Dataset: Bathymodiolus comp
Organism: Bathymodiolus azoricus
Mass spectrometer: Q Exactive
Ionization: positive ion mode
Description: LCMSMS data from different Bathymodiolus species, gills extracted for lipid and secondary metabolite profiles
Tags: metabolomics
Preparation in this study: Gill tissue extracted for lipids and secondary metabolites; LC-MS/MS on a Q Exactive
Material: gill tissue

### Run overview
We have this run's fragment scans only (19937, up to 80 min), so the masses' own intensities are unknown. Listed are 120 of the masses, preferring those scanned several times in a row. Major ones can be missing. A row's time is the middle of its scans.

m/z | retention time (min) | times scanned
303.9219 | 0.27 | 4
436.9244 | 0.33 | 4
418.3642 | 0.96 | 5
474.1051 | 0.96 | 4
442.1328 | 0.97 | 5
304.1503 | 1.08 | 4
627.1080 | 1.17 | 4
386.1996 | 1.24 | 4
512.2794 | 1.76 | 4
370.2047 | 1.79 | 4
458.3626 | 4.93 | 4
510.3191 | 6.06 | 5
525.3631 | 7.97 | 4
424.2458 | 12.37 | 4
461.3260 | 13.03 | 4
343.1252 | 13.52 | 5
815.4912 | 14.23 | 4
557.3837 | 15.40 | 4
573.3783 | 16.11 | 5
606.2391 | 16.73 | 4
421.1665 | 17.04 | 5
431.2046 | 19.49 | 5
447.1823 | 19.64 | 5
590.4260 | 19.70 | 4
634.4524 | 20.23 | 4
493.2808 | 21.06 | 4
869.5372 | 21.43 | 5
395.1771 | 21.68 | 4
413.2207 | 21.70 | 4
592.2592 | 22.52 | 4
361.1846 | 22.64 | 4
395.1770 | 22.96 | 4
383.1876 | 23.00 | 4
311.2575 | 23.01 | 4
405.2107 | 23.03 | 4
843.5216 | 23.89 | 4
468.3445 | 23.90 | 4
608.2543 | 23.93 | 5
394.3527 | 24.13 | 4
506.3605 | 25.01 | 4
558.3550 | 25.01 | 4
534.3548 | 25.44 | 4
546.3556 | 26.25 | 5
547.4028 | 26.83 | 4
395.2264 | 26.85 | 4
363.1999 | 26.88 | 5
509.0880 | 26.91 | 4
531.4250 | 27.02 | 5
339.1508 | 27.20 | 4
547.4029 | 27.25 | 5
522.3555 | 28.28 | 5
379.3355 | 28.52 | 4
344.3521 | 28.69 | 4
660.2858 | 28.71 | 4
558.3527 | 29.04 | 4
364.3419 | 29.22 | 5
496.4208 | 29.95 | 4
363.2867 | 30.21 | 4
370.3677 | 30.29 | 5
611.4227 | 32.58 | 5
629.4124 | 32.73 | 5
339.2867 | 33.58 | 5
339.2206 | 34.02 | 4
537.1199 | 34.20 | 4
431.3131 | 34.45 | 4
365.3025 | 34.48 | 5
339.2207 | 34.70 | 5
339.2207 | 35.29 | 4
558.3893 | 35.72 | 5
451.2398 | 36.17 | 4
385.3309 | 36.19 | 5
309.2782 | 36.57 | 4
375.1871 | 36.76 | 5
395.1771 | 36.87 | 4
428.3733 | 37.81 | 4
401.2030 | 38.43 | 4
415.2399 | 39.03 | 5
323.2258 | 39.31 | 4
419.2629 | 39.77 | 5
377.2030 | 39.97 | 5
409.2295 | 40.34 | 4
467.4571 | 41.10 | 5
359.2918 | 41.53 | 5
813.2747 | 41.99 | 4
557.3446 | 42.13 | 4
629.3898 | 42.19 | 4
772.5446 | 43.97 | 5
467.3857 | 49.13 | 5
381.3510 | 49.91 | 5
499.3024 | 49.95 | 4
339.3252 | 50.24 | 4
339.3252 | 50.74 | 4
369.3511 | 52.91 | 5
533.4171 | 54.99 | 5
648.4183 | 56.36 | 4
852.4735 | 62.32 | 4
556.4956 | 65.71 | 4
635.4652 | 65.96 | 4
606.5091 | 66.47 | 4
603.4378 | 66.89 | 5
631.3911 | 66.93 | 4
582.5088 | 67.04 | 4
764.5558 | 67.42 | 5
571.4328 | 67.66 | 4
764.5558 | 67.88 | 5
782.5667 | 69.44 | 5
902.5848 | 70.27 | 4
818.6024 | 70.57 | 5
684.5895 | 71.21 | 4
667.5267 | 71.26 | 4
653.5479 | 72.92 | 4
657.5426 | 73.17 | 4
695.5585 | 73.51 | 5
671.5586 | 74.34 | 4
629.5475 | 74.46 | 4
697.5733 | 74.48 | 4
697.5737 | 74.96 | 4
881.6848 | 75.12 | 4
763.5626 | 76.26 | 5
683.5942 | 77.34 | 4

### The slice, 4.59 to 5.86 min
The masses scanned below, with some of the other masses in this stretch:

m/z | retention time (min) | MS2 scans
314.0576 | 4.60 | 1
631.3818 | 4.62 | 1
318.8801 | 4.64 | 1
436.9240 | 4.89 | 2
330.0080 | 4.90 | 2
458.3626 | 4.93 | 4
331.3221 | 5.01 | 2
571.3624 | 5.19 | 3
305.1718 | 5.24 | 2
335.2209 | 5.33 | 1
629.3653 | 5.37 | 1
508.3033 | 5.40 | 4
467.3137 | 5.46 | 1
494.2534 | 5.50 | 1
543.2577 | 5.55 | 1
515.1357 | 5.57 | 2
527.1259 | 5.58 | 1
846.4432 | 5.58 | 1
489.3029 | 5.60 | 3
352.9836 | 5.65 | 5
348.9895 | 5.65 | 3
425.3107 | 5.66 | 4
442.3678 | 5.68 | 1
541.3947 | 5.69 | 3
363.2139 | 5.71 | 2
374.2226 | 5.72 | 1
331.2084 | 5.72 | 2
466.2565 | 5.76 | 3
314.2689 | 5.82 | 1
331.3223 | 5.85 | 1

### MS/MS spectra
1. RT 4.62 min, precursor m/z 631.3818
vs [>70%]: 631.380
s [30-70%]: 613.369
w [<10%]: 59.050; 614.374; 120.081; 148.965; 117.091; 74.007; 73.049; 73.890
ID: By mass alone: 120.081 C8H10N+, 117.091 C6H13O2+. Tentative formulas, best first: C31H55N2O11+ 0.16.

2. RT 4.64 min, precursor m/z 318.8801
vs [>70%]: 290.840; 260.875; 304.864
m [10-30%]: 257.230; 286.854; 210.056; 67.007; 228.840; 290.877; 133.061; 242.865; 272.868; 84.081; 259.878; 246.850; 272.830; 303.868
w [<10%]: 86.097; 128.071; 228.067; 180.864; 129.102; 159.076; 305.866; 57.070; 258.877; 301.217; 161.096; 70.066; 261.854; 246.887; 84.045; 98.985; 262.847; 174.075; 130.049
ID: Reads as inorganic or metal-containing ion.

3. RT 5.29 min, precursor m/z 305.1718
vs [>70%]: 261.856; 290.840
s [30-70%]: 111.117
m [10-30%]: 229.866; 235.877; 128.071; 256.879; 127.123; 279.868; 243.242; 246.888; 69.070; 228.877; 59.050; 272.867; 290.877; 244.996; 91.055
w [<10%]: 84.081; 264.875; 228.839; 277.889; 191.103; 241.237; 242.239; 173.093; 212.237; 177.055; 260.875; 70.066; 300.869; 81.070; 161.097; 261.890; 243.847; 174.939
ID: By mass alone: 173.093 C7H13N2O3+, 128.071 C6H10NO2+, 127.123 C7H15N2+, 111.117 C8H15+, 91.055 C7H7+, 84.081 C5H10N+, 81.070 C6H9+, 70.066 C4H8N+, 69.070 C5H9+, 59.050 C3H7O+.

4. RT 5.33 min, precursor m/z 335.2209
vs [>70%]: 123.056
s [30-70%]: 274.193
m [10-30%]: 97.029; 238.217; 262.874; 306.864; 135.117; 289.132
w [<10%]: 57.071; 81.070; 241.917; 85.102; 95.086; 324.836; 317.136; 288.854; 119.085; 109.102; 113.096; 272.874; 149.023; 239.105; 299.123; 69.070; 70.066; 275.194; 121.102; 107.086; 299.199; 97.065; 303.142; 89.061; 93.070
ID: By mass alone: 135.117 C10H15+, 123.056 C6H7N2O+, 97.029 C5H5O2+, 95.086 C7H11+, 85.102 C6H13+, 81.070 C6H9+, 57.071 C4H9+.

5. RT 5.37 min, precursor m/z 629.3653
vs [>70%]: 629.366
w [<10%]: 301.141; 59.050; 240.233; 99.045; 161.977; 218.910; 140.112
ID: By mass alone: 99.045 C5H7O2+, 59.050 C3H7O+.

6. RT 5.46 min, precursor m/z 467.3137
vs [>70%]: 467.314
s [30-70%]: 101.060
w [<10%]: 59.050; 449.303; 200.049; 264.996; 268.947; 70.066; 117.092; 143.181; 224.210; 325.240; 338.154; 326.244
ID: By mass alone: 101.060 C5H9O2+, 59.050 C3H7O+.

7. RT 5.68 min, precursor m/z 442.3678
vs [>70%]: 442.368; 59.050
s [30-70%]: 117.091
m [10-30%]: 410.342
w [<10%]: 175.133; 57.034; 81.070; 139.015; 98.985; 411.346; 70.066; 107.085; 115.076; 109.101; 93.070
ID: Mass differences fit CH4O to 410.342. Tentative formulas, best first: C29H48NO2+ 0.90. If right, neutral C29H47NO2, [M+H]+. Assuming C29H48NO2+: fragment formulas: 410.342 C28H44NO+, 117.091 C6H13O2+, 59.050 C3H7O+, 57.034 C3H5O+.

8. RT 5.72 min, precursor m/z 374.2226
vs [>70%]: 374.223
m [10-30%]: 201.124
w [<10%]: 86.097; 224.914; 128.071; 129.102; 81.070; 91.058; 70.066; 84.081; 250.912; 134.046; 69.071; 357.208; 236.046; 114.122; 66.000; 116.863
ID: By mass alone: 129.102 C6H13N2O+, 86.097 C5H12N+, 84.081 C5H10N+, 81.070 C6H9+, 70.066 C4H8N+, 69.071 C5H9+.

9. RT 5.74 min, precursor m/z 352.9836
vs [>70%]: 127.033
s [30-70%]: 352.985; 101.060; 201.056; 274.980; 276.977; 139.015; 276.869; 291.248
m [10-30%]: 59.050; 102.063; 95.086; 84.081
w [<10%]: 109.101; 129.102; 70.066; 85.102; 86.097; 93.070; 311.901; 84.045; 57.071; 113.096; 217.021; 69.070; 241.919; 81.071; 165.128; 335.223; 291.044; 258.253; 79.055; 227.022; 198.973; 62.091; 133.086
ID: By mass alone: 133.086 C6H13O3+, 113.096 C7H13O+, 109.101 C8H13+, 101.060 C5H9O2+, 95.086 C7H11+, 93.070 C7H9+, 86.097 C5H12N+, 85.102 C6H13+, 84.081 C5H10N+, 84.045 C4H6NO+, 81.071 C6H9+, 79.055 C6H7+, 70.066 C4H8N+, 69.070 C5H9+.

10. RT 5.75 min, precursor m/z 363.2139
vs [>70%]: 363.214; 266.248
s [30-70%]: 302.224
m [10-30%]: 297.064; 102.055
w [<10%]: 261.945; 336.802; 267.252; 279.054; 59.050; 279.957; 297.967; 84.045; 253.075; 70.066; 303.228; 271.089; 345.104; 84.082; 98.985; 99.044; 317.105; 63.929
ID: By mass alone: 102.055 C4H8NO2+, 59.050 C3H7O+.

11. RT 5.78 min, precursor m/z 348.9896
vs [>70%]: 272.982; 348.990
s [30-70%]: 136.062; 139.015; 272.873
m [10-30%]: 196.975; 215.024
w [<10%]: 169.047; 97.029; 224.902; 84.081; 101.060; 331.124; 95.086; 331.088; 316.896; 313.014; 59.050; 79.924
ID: [M+Na]+ of C9H18Cl3O4P; best candidate, uncertain: Tris(1-chloro-2-propyl)phosphate, CC(CCl)OP(=O)(OC(C)CCl)OC(C)CCl.

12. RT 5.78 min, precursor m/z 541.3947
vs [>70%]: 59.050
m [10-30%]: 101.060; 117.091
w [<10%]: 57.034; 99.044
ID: Likely PPG (9), CC(O)COC(C)COC(C)COC(C)COC(C)COC(C)COC(C)COC(C)COC(C)CO (C27H56O10, [M+H]+).
Annotated peaks:
- 57.034 = C3H5O+
- 59.050 = C3H7O+
- 101.060 = C5H9O2+
- 117.091 = C6H13O2+
Chance of each structure for C27H56O10 [M+H]+:
- 71% PPG (9), CC(O)COC(C)COC(C)COC(C)COC(C)COC(C)COC(C)COC(C)COC(C)CO
- 29% not listed

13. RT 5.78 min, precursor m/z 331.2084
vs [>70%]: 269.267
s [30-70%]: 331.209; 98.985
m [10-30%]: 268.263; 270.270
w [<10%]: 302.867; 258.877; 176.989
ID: Ion formula C15H32NaO6+; adduct and structure open. Another ion of the same compound would help confirm this. Much of the strong signal is not assigned to this ion.

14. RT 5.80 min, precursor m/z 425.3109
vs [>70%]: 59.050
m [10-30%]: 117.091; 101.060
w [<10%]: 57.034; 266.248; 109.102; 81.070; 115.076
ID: Likely PPG (7), CC(O)COC(C)COC(C)COC(C)COC(C)COC(C)COC(C)CO (C21H44O8, [M+H]+). Likely class: Organooxygen compounds.
Annotated peaks:
- 57.034 = C3H5O+
- 59.050 = C3H7O+
- 101.060 = C5H9O2+
- 117.091 = C6H13O2+
Chance of each structure for C21H44O8 [M+H]+:
- 72% PPG (7), CC(O)COC(C)COC(C)COC(C)COC(C)COC(C)COC(C)CO
- 28% not listed

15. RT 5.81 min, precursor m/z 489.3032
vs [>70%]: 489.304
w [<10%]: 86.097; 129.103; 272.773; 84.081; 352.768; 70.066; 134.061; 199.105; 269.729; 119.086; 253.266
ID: By mass alone: 129.103 C6H13N2O+, 119.086 C9H11+, 86.097 C5H12N+, 84.081 C5H10N+, 70.066 C4H8N+.

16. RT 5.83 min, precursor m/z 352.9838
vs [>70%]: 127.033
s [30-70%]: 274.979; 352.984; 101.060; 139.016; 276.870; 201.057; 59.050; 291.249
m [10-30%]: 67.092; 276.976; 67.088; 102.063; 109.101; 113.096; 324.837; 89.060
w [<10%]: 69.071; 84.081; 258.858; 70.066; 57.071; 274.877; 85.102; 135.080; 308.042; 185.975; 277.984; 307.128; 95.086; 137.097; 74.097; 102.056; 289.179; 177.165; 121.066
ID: By mass alone: 137.097 C9H13O+, 113.096 C7H13O+, 109.101 C8H13+, 101.060 C5H9O2+, 95.086 C7H11+, 89.060 C4H9O2+, 85.102 C6H13+, 84.081 C5H10N+, 74.097 C4H12N+, 70.066 C4H8N+, 69.071 C5H9+, 59.050 C3H7O+, 57.071 C4H9+.

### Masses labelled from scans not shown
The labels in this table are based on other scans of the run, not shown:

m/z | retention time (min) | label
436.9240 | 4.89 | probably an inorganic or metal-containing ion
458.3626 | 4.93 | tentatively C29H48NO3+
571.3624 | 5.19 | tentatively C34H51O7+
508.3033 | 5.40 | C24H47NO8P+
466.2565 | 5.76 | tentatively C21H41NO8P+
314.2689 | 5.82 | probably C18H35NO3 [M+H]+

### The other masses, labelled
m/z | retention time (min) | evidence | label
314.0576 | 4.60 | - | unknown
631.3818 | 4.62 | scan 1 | unknown
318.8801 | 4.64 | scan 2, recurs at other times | probably an inorganic or metal-containing ion (perhaps background, or a peak's tail)
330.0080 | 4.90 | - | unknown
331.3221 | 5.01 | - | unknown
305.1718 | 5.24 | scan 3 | unknown
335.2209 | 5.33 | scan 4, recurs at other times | unknown (perhaps background, or a peak's tail)
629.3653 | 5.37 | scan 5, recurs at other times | unknown (perhaps background, or a peak's tail)
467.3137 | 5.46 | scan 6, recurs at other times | unknown (perhaps background, or a peak's tail)
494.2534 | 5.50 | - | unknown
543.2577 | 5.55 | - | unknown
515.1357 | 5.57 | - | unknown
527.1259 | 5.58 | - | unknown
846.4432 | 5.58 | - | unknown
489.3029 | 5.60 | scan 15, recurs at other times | unknown (perhaps background, or a peak's tail)
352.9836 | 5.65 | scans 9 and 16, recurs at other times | unknown (perhaps background, or a peak's tail)
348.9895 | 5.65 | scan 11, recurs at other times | tentatively Tris(1-chloro-2-propyl)phosphate, C9H18Cl3O4P [M+Na]+, usually a lab contaminant (perhaps background, or a peak's tail)
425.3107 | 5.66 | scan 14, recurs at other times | likely PPG (7), C21H44O8 [M+H]+, usually a lab contaminant (perhaps background, or a peak's tail)
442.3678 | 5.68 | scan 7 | unknown
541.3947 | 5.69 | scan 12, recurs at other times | likely PPG (9), C27H56O10 [M+H]+, usually a lab contaminant (perhaps background, or a peak's tail)
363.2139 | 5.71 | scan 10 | unknown
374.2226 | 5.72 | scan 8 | unknown
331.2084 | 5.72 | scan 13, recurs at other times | probably C15H32NaO6+ (the spectrum may be mixed) (perhaps background, or a peak's tail)
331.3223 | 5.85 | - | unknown